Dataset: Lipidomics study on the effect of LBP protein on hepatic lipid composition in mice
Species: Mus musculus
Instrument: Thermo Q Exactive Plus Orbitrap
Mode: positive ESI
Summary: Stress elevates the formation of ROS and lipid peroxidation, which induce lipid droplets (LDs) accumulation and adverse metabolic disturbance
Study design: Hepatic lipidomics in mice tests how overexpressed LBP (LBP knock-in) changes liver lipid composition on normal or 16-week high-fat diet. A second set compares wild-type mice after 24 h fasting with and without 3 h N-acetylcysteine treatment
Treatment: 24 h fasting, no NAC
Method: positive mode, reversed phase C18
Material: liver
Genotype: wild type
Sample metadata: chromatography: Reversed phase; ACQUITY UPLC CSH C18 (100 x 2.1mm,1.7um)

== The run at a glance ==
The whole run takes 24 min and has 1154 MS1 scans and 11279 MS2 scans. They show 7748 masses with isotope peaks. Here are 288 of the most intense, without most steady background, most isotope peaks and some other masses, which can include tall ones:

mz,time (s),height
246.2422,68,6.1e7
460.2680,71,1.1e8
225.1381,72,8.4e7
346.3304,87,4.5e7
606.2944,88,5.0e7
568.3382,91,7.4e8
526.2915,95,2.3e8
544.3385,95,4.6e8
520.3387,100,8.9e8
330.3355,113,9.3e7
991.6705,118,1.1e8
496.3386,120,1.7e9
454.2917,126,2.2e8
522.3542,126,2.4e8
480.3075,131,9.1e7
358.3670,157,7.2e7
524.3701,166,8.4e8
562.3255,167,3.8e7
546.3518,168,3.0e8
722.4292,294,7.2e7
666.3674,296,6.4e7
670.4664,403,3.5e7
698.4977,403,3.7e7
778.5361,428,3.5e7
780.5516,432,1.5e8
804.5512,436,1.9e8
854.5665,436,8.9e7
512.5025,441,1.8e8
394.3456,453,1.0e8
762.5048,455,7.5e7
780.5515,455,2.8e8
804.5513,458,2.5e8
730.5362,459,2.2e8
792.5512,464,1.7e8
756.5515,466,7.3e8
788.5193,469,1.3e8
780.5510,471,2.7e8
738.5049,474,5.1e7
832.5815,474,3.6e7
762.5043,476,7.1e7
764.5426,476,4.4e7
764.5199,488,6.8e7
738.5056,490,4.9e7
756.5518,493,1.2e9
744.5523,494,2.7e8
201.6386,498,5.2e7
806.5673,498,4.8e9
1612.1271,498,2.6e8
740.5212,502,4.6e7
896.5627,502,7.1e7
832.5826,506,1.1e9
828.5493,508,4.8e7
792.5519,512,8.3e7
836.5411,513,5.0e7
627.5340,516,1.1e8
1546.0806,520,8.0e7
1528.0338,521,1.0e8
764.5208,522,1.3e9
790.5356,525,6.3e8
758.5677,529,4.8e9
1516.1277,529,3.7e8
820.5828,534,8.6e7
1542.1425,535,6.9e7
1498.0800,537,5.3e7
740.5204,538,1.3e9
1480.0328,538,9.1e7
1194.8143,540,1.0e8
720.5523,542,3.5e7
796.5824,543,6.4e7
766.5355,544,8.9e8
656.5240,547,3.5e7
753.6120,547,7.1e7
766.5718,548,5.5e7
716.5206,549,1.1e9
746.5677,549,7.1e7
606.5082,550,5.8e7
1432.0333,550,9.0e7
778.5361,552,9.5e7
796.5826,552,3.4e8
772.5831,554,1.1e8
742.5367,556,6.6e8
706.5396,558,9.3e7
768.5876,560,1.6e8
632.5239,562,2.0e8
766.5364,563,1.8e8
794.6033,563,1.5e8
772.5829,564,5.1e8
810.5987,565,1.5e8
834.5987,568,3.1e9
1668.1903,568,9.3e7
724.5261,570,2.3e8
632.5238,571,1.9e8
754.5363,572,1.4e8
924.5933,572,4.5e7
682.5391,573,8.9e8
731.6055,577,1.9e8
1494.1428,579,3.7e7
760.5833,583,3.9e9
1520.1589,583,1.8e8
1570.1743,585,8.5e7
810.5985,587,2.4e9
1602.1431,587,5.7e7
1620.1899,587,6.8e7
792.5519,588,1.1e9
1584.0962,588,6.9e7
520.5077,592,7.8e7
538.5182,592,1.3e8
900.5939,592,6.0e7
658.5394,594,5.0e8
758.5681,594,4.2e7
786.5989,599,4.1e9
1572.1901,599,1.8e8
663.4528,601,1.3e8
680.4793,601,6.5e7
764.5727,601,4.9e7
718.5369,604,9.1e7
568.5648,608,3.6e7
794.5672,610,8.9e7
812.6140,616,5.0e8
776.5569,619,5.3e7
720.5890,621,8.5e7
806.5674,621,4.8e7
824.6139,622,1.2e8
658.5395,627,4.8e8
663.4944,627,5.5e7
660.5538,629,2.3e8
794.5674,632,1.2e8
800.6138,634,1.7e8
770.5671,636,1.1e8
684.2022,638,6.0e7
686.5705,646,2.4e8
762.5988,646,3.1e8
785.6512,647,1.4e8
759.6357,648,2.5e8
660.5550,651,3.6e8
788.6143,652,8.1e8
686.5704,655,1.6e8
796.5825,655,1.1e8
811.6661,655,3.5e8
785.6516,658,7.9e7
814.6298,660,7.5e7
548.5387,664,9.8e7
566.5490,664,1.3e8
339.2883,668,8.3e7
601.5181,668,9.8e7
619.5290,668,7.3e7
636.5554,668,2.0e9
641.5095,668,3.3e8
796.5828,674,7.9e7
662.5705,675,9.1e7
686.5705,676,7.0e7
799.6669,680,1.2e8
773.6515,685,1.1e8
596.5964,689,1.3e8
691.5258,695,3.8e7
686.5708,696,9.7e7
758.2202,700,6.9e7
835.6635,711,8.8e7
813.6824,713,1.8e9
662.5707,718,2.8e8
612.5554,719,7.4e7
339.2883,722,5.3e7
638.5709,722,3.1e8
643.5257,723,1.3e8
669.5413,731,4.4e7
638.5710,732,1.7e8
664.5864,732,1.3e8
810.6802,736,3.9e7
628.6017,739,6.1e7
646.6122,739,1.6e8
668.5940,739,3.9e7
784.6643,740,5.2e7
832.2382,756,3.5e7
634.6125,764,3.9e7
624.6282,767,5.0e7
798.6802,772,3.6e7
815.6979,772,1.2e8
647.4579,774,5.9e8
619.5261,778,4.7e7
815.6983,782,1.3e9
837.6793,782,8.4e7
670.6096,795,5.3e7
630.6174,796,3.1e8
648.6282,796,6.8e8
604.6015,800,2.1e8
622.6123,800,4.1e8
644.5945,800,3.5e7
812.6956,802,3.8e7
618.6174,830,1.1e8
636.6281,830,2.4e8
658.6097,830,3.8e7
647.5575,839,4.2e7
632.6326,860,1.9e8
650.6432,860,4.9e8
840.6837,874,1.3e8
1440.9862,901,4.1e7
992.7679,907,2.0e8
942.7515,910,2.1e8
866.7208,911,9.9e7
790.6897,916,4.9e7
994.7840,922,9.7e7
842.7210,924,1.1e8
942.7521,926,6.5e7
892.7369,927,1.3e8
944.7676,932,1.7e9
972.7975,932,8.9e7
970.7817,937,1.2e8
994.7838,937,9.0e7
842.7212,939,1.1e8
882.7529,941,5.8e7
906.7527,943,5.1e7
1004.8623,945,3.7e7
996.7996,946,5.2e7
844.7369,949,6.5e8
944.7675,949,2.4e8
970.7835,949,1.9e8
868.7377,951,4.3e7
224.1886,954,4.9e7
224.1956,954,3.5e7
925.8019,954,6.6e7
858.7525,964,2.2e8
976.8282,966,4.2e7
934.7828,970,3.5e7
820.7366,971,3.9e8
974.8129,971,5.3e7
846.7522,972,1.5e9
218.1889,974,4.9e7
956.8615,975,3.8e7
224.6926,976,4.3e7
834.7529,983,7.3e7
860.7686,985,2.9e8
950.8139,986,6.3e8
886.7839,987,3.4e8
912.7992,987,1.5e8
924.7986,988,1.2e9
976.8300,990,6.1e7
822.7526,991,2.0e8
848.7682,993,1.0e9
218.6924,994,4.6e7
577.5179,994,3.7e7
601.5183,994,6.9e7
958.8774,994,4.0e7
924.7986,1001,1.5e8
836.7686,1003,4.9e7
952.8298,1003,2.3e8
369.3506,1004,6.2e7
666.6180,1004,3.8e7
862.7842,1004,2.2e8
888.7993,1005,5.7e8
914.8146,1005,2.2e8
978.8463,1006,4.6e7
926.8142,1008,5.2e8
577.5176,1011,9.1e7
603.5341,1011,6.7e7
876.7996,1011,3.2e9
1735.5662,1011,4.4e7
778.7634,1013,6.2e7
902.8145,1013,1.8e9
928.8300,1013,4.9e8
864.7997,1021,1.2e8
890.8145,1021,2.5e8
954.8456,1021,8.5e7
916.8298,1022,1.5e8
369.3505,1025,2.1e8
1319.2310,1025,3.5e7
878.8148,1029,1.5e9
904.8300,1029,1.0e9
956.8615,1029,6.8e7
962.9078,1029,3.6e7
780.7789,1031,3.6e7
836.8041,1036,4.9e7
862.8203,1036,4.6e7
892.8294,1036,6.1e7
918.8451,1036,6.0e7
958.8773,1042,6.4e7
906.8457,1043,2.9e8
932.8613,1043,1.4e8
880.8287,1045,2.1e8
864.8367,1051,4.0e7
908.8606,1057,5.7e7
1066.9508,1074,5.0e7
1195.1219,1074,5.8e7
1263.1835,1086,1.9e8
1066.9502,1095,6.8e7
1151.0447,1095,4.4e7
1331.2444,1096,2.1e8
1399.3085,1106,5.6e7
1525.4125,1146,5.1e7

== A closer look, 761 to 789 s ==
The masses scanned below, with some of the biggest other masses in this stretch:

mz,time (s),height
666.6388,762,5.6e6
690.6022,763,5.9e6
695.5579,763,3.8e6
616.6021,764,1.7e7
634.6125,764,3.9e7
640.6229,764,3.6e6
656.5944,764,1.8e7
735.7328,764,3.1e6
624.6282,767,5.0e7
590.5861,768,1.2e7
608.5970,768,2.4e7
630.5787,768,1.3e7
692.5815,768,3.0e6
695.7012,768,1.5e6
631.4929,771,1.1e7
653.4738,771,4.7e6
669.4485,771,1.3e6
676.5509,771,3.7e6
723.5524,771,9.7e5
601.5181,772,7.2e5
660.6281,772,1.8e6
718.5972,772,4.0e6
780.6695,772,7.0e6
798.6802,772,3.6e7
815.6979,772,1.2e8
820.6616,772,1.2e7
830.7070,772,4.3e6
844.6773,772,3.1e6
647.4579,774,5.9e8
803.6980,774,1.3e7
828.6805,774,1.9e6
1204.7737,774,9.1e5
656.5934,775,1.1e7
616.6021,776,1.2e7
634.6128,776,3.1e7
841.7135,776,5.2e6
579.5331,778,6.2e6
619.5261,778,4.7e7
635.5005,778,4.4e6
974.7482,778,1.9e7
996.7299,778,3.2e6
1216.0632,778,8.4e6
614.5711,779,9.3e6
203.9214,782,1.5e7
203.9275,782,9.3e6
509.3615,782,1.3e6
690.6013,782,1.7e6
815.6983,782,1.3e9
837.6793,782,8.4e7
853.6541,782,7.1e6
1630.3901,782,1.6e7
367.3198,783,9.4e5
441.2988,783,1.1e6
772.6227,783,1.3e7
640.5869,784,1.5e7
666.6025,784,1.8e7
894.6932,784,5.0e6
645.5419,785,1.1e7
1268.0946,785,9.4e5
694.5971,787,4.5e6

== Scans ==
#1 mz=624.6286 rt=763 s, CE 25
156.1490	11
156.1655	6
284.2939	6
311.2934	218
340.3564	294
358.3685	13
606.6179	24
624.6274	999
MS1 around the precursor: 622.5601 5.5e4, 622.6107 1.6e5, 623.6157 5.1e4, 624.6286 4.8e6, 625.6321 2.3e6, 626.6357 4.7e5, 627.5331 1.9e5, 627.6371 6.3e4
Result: Likely formula C40H81NO3 ([M+H]+, ion C40H82NO3+). Estimated probability 0.96.
Peaks: 624.6274 = precursor | 606.6179 = C40H80NO2+ | 358.3685 = C22H48NO2+ | 340.3564 = C22H46NO+

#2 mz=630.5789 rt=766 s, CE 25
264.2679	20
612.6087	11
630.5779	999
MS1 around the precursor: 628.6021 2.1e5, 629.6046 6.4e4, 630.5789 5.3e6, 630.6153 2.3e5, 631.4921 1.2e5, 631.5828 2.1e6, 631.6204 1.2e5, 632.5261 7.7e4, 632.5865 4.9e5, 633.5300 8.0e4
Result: Lipid Cer 39:1;O2 (C39H77NO3, [M+Na]+); chains and positions are not fixed. Another ion of the same compound would help confirm this. Estimated probability 0.92.
Peaks: 630.5779 = precursor | 264.2679 = C18H34N+

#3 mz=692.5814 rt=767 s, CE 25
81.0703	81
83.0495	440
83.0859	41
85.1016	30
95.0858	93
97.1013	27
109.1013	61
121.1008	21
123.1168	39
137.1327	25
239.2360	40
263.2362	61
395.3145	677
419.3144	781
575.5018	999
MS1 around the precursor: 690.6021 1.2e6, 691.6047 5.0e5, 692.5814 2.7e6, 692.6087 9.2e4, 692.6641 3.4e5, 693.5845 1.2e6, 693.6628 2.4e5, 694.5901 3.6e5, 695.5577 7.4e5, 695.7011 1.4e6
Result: Ion C42H78NO6+; neutral C42H74O6, RDBE 6; structure open.
Peaks: 575.5018 = C37H67O4+ | 419.3144 = C26H43O4+ | 395.3145 = C24H43O4+ | 263.2362 = C18H31O+ | 109.1013 = C8H13+ | 95.0858 = C7H11+ | 83.0859 = C6H11+ | 83.0495 = C5H7O+ | 81.0703 = C6H9+

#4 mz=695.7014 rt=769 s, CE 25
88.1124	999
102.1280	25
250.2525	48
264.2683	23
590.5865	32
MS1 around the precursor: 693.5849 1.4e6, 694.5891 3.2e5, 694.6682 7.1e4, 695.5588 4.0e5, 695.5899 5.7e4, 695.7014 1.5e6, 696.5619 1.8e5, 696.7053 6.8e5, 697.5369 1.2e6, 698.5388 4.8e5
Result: Formula only (level 4): C44H90N2O3, [M+H]+.
Peaks: 250.2525 = C17H32N+ | 88.1124 = C5H14N+

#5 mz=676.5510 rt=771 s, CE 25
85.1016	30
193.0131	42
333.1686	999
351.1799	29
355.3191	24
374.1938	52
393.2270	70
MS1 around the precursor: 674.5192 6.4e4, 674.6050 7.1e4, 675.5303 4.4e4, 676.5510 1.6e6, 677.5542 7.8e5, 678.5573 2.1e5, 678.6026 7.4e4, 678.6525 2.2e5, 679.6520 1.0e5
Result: Likely formula C41H70O6 ([M+NH4]+, ion C41H74NO6+). Estimated probability 0.92. Likely class: Benzene and substituted derivatives.
Peaks: 393.2270 = C22H33O6+ | 333.1686 = C19H25O5+ | 193.0131 = C9H5O5+

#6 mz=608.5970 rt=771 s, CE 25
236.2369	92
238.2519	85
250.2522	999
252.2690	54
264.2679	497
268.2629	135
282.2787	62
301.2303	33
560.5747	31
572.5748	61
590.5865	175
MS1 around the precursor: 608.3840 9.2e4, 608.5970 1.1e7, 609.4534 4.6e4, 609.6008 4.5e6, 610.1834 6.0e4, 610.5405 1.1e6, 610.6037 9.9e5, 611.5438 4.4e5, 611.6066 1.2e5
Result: Elutes with scan 2, and together they fit one molecule, C39H77NO3, as [M+Na]+ there and [M+H]+ here. Cer 39:1;O2, C39H77NO3, [M+H]+; ceramide by its class-specific fragments.
Peaks: 590.5865 = C39H76NO2+ | 572.5748 = C39H74NO+ | 282.2787 = C18H36NO+ | 268.2629 = C17H34NO+ | 264.2679 = C18H34N+ | 252.2690 = C17H34N+ | 250.2522 = C17H32N+ | 236.2369 = C16H30N+

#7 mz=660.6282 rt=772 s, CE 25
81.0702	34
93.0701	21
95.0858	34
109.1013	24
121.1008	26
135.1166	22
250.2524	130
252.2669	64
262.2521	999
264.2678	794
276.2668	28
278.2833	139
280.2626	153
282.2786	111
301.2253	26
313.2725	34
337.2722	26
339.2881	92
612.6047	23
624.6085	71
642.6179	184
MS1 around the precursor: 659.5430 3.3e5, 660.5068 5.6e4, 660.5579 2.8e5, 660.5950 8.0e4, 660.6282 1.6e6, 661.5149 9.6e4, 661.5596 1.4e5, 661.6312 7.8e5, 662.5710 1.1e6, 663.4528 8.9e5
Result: Cer 43:3;O2, C43H81NO3, [M+H]+; ceramide by its class-specific fragments.
Peaks: 642.6179 = C43H80NO2+ | 624.6085 = C43H78NO+ | 282.2786 = C18H36NO+ | 280.2626 = C18H34NO+ | 264.2678 = C18H34N+ | 250.2524 = C17H32N+

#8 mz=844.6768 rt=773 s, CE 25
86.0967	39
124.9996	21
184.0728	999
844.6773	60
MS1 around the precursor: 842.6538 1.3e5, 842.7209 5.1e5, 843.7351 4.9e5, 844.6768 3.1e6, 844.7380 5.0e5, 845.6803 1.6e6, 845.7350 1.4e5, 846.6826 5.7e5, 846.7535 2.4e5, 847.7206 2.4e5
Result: Likely formula C48H94NO8P ([M+H]+, ion C48H95NO8P+). Estimated probability 1.00.
Peaks: 844.6773 = precursor | 184.0728 = C5H15NO4P+

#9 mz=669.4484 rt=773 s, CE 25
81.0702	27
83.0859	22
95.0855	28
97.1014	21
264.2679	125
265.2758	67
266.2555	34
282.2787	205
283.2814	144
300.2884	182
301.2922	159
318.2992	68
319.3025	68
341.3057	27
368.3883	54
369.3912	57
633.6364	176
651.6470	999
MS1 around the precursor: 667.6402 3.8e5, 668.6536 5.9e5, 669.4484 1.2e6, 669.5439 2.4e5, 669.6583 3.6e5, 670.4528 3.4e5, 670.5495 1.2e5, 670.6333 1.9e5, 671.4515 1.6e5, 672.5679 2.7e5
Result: Ion formula probably C39H66KO6+. Another ion of the same compound would help confirm this. Some main peaks are unassigned, so the spectrum may be mixed.

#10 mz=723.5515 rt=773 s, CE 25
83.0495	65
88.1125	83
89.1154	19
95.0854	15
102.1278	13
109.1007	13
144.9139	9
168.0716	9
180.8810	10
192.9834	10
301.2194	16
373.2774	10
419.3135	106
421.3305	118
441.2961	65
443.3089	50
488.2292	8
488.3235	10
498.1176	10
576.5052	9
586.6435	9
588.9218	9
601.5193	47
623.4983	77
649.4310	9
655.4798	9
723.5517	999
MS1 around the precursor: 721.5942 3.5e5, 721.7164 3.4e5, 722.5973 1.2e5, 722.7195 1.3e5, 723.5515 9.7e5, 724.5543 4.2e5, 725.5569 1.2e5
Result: Ion formula probably C44H76NaO6+.
Peaks: 723.5517 = precursor | 419.3135 = C24H44NaO4+ | 109.1007 = C8H13+ | 95.0854 = C7H11+ | 83.0495 = C5H7O+

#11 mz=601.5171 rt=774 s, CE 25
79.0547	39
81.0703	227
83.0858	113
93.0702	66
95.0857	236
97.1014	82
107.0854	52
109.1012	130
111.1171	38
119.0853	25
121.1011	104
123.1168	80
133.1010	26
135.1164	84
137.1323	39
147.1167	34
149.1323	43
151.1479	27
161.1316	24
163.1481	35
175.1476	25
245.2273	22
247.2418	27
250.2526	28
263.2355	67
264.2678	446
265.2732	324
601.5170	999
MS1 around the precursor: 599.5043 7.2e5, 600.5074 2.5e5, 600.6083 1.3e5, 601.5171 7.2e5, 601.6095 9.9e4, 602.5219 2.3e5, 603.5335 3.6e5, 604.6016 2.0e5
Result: Fragments with one fitting formula: 163.1481 C12H19+, 151.1479 C11H19+, 149.1323 C11H17+, 147.1167 C11H15+, 137.1323 C10H17+, 135.1164 C10H15+, 133.1010 C10H13+, 123.1168 C9H15+, 121.1011 C9H13+, 119.0853 C9H11+, 111.1171 C8H15+, 109.1012 C8H13+, 107.0854 C8H11+, 97.1014 C7H13+, 95.0857 C7H11+, 93.0702 C7H9+, 83.0858 C6H11+, 81.0703 C6H9+, 79.0547 C6H7+.

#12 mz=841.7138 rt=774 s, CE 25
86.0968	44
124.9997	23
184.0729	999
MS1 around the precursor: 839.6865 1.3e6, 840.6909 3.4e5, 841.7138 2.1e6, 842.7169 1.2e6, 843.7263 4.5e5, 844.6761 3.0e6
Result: Lipid SM 44:2;O2 (C49H97N2O6P, [M+H]+); chains and positions are not fixed. Estimated probability 0.97.
Peaks: 184.0729 = C5H15NO4P+ | 86.0968 = C5H12N+

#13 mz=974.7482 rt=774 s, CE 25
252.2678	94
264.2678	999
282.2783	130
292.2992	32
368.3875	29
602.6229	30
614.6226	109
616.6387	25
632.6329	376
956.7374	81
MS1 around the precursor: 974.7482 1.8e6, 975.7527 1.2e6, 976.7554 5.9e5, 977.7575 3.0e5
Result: Lipid Hex2Cer 18:1;O2/24:0 (C54H103NO13, [M+H]+), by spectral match.
Peaks: 632.6329 = C42H82NO2+ | 614.6226 = C42H80NO+ | 602.6229 = C41H80NO+ | 282.2783 = C18H36NO+ | 264.2678 = C18H34N+

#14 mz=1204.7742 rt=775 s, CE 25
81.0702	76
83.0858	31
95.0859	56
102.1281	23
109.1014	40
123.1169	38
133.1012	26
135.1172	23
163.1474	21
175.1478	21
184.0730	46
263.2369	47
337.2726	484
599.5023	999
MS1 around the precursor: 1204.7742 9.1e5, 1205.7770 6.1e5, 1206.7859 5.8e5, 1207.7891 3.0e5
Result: Fragments with one fitting formula: 95.0859 C7H11+, 81.0702 C6H9+.

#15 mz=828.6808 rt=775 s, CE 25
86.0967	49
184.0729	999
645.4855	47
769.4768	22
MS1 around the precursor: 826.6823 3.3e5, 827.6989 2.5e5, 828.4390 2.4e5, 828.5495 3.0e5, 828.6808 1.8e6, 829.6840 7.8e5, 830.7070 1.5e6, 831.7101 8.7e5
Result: Lipid: PC O-40:2 (C48H94NO7P, [M+H]+).
Peaks: 645.4855 = C36H70O7P+ | 184.0729 = C5H15NO4P+ | 86.0967 = C5H12N+

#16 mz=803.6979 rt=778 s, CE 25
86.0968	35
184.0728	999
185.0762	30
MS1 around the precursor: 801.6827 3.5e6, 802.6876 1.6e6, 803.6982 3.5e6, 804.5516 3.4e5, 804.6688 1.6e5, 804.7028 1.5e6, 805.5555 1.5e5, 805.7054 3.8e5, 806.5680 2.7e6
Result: Likely formula C46H95N2O6P ([M+H]+, ion C46H96N2O6P+). Estimated probability 0.98.
Peaks: 184.0728 = C5H15NO4P+

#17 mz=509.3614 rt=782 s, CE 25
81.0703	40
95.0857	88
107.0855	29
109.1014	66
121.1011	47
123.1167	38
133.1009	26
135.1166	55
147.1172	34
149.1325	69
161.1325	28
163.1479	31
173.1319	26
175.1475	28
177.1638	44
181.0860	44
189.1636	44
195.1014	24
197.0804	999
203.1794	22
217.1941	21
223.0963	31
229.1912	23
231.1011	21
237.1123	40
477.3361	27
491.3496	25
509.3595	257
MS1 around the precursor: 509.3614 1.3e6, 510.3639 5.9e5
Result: Ion formula probably C33H49O4+. Estimated probability 0.59.
Peaks: 509.3595 = precursor | 197.0804 = C10H13O4+ | 189.1636 = C14H21+ | 181.0860 = C10H13O3+ | 177.1638 = C13H21+ | 149.1325 = C11H17+ | 135.1166 = C10H15+ | 121.1011 = C9H13+ | 109.1014 = C8H13+ | 95.0857 = C7H11+ | 81.0703 = C6H9+

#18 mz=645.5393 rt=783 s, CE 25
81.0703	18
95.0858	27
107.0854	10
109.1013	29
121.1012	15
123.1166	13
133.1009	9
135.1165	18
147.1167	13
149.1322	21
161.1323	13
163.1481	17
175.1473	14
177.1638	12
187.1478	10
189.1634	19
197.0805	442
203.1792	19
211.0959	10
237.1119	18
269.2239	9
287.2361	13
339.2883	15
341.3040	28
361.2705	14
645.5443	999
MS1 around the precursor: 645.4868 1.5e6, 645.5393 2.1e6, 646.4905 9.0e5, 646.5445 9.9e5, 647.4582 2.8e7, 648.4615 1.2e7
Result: Likely formula C39H74O5 ([M+Na]+, ion C39H74NaO5+). Estimated probability 0.76.
Peaks: 645.5443 = precursor | 341.3040 = C21H41O3+ | 203.1792 = C15H23+ | 197.0805 = C10H13O4+ | 189.1634 = C14H21+ | 149.1322 = C11H17+ | 135.1165 = C10H15+ | 109.1013 = C8H13+ | 95.0858 = C7H11+ | 81.0703 = C6H9+

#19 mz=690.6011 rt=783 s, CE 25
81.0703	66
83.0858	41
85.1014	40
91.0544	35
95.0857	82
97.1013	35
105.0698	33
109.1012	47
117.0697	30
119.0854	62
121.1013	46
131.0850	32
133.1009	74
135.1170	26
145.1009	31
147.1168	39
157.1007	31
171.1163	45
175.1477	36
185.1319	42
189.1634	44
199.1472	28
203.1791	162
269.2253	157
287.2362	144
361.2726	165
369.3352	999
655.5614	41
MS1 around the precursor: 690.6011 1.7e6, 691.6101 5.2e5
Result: Likely formula C43H76O5 ([M+NH4]+, ion C43H80NO5+). Estimated probability 1.00.
Peaks: 369.3352 = C23H45O3+ | 361.2726 = C23H37O3+ | 287.2362 = C20H31O+ | 203.1791 = C15H23+ | 189.1634 = C14H21+ | 185.1319 = C14H17+ | 171.1163 = C13H15+ | 133.1009 = C10H13+ | 121.1013 = C9H13+ | 119.0854 = C9H11+ | 109.1012 = C8H13+ | 95.0857 = C7H11+ | 83.0858 = C6H11+ | 81.0703 = C6H9+

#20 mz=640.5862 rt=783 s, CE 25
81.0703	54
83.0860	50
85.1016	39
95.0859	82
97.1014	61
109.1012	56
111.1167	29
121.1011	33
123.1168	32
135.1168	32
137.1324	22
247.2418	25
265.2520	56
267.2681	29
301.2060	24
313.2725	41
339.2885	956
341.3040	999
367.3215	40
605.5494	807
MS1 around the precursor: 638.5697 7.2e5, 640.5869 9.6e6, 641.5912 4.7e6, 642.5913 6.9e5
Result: Elutes with scan 18, and together they fit one molecule, C39H74O5, as [M+Na]+ there and [M+NH4]+ here. DG 18:0_18:1, C39H74O5, [M+NH4]+; diacylglycerol by its class-specific fragments.
Peaks: 605.5494 = C39H73O4+ | 367.3215 = C23H43O3+ | 341.3040 = C21H41O3+ | 339.2885 = C21H39O3+ | 265.2520 = C18H33O+ | 109.1012 = C8H13+ | 97.1014 = C7H13+ | 95.0859 = C7H11+ | 83.0860 = C6H11+ | 81.0703 = C6H9+

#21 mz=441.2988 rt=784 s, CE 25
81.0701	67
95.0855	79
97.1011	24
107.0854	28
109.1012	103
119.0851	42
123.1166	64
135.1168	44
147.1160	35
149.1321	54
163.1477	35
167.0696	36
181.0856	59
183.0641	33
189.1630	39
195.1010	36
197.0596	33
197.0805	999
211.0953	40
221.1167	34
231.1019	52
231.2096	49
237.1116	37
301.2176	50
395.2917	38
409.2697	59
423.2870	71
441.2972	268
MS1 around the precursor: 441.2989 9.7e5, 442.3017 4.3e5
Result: Ion formula probably C28H41O4+. Estimated probability 0.89.
Peaks: 441.2972 = precursor | 301.2176 = C20H29O2+ | 231.1019 = C14H15O3+ | 197.0805 = C10H13O4+ | 181.0856 = C10H13O3+ | 149.1321 = C11H17+ | 135.1168 = C10H15+ | 123.1166 = C9H15+ | 119.0851 = C9H11+ | 109.1012 = C8H13+ | 95.0855 = C7H11+ | 81.0701 = C6H9+

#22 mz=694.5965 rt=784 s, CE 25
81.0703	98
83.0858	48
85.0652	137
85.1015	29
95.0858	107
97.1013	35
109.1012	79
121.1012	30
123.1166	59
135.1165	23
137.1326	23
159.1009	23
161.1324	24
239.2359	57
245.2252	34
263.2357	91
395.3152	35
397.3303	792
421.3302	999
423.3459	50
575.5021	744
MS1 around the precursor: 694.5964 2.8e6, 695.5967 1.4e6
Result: Likely formula C42H76O6 ([M+NH4]+, ion C42H80NO6+). Estimated probability 0.97.
Peaks: 575.5021 = C37H67O4+ | 423.3459 = C26H47O4+ | 421.3302 = C26H45O4+ | 397.3303 = C24H45O4+ | 123.1166 = C9H15+ | 109.1012 = C8H13+ | 95.0858 = C7H11+ | 85.0652 = C5H9O+ | 83.0858 = C6H11+ | 81.0703 = C6H9+

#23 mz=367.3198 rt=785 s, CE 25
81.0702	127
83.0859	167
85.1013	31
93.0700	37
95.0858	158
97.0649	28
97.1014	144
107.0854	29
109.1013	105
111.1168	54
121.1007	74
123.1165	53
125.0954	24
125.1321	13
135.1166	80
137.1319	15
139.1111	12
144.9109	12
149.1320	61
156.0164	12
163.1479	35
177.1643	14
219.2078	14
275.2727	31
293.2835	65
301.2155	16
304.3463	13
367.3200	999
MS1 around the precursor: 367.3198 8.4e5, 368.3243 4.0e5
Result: The ion is C23H43O3+. Estimated probability 1.00.
Peaks: 367.3200 = precursor | 293.2835 = C20H37O+ | 275.2727 = C20H35+ | 177.1643 = C13H21+ | 163.1479 = C12H19+ | 149.1320 = C11H17+ | 139.1111 = C9H15O+ | 137.1319 = C10H17+ | 135.1166 = C10H15+ | 125.1321 = C9H17+ | 125.0954 = C8H13O+ | 123.1165 = C9H15+ | 121.1007 = C9H13+ | 111.1168 = C8H15+ | 109.1013 = C8H13+ | 107.0854 = C8H11+ | 97.1014 = C7H13+ | 97.0649 = C6H9O+ | 95.0858 = C7H11+ | 93.0700 = C7H9+ | 85.1013 = C6H13+ | 83.0859 = C6H11+ | 81.0702 = C6H9+

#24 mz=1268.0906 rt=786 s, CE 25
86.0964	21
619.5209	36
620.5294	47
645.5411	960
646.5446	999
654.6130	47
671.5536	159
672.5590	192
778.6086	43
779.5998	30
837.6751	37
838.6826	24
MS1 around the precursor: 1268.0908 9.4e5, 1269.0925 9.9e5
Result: Elutes with scan 20, and the two masses fit one molecule, C39H74O5, as [M+NH4]+ there and [2M+Na]+ here. The ion is then C78H148NaO10+.

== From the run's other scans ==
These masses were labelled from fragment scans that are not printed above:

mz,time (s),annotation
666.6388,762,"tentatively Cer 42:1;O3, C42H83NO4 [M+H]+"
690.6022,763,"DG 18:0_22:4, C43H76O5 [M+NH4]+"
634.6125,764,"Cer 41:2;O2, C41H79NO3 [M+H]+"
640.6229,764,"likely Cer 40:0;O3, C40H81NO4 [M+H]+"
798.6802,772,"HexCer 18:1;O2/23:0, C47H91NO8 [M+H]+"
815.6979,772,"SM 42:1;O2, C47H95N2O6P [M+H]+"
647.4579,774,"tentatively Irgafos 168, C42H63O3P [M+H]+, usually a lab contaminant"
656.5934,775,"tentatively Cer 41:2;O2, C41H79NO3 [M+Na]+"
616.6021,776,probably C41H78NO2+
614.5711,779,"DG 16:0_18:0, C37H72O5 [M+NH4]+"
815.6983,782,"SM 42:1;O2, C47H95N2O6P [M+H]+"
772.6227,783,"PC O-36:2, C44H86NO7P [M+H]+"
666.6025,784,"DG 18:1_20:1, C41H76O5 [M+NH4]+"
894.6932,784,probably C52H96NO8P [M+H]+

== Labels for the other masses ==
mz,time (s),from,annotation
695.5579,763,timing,probably [M+Na]+ of the molecule that gives 690.6022 (DG 18:0_22:4)
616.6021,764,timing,probably [M+H-H2O]+ of the molecule that gives 634.6125 (Cer 41:2;O2)
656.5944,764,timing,probably [M+Na]+ of the molecule that gives 634.6125 (Cer 41:2;O2)
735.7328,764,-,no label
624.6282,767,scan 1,probably C40H81NO3 [M+H]+
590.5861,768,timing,probably [M+H-H2O]+ of the molecule that gives 608.5970 (Cer 39:1;O2)
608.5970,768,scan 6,"Cer 39:1;O2, C39H77NO3 [M+H]+"
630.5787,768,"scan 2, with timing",probably [M+Na]+ of the molecule that gives 608.5970 (Cer 39:1;O2)
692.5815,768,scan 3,C42H78NO6+
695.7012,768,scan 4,probably C44H90N2O3 [M+H]+
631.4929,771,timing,probably [M+H]+ of the molecule that gives 669.4485 (tentatively C39H66O6)
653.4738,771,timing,probably [M+Na]+ of the molecule that gives 669.4485 (tentatively C39H66O6)
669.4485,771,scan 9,"tentatively C39H66KO6+ (the spectrum may be mixed), which with 631.4929 and 653.4738 fits [M+K]+ of C39H66O6"
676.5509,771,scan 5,probably C41H70O6 [M+NH4]+
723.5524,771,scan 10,tentatively C44H76NaO6+
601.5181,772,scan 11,no label
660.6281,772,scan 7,"Cer 43:3;O2, C43H81NO3 [M+H]+"
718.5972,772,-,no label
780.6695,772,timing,probably [M+H-H2O]+ of the molecule that gives 798.6802 (HexCer 18:1;O2/23:0)
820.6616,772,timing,probably [M+Na]+ of the molecule that gives 798.6802 (HexCer 18:1;O2/23:0)
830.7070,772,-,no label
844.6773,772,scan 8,probably C48H94NO8P [M+H]+
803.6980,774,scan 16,probably C46H95N2O6P [M+H]+
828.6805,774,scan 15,"PC O-40:2, C48H94NO7P [M+H]+"
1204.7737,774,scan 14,no label
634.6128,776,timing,probably [M+H]+ of the molecule that gives 656.5934 (tentatively Cer 41:2;O2)
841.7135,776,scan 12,"SM 44:2;O2, C49H97N2O6P [M+H]+"
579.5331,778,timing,probably [M+H-H2O]+ of the molecule that gives 614.5711 (DG 16:0_18:0)
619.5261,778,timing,probably [M+Na]+ of the molecule that gives 614.5711 (DG 16:0_18:0)
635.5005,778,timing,probably [M+K]+ of the molecule that gives 614.5711 (DG 16:0_18:0)
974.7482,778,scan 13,"putatively Hex2Cer 18:1;O2/24:0, C54H103NO13 [M+H]+"
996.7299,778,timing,probably [M+Na]+ of the molecule that gives 974.7482 (putatively Hex2Cer 18:1;O2/24:0)
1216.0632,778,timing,probably [2M+Na]+ of the molecule that gives 614.5711 (DG 16:0_18:0)
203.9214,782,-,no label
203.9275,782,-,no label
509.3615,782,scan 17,tentatively C33H49O4+
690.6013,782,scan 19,probably C43H76O5 [M+NH4]+
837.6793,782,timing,probably [M+Na]+ of the molecule that gives 815.6983 (SM 42:1;O2)
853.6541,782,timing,probably [M+K]+ of the molecule that gives 815.6983 (SM 42:1;O2)
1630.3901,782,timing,probably [2M+H]+ of the molecule that gives 815.6983 (SM 42:1;O2)
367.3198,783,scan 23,C23H43O3+
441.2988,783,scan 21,tentatively C28H41O4+
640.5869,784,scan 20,"DG 18:0_18:1, C39H74O5 [M+NH4]+"
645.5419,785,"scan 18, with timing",probably [M+Na]+ of the molecule that gives 640.5869 (DG 18:0_18:1)
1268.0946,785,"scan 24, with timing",probably [2M+Na]+ of the molecule that gives 640.5869 (DG 18:0_18:1)
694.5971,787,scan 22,probably C42H76O6 [M+NH4]+

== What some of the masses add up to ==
- At 763 s, 2 masses probably come from one molecule, DG 18:0_22:4 (C43H76O5): 690.6022 [M+NH4]+ and 695.5579 [M+Na]+.
- At 764 s, 3 masses probably come from one molecule, Cer 41:2;O2 (C41H79NO3): 634.6125 [M+H]+, 656.5944 [M+Na]+ and 616.6021 [M+H-H2O]+.
- At 768 s, 3 masses probably come from one molecule, Cer 39:1;O2 (C39H77NO3): 608.5970 [M+H]+, 630.5787 [M+Na]+ and 590.5861 [M+H-H2O]+.
- At 771 s, 3 masses probably come from one molecule, C39H66O6: 669.4485 [M+K]+, 631.4929 [M+H]+ and 653.4738 [M+Na]+.
- At 772 s, 3 masses probably come from one molecule, HexCer 18:1;O2/23:0 (C47H91NO8): 798.6802 [M+H]+, 820.6616 [M+Na]+ and 780.6695 [M+H-H2O]+.
- At 775 s, 2 masses probably come from one molecule, tentatively Cer 41:2;O2 (C41H79NO3): 656.5934 [M+Na]+ and 634.6128 [M+H]+.
- At 778 s, 2 masses probably come from one molecule, putatively Hex2Cer 18:1;O2/24:0 (C54H103NO13): 974.7482 [M+H]+ and 996.7299 [M+Na]+.
- At 779 s, 5 masses probably come from one molecule, DG 16:0_18:0 (C37H72O5): 614.5711 [M+NH4]+, 619.5261 [M+Na]+, 635.5005 [M+K]+, 579.5331 [M+H-H2O]+ and 1216.0632 [2M+Na]+.
- At 782 s, 4 masses probably come from one molecule, SM 42:1;O2 (C47H95N2O6P): 815.6983 [M+H]+, 837.6793 [M+Na]+, 853.6541 [M+K]+ and 1630.3901 [2M+H]+.
- At 784 s, 3 masses probably come from one molecule, DG 18:0_18:1 (C39H74O5): 640.5869 [M+NH4]+, 645.5419 [M+Na]+ and 1268.0946 [2M+Na]+.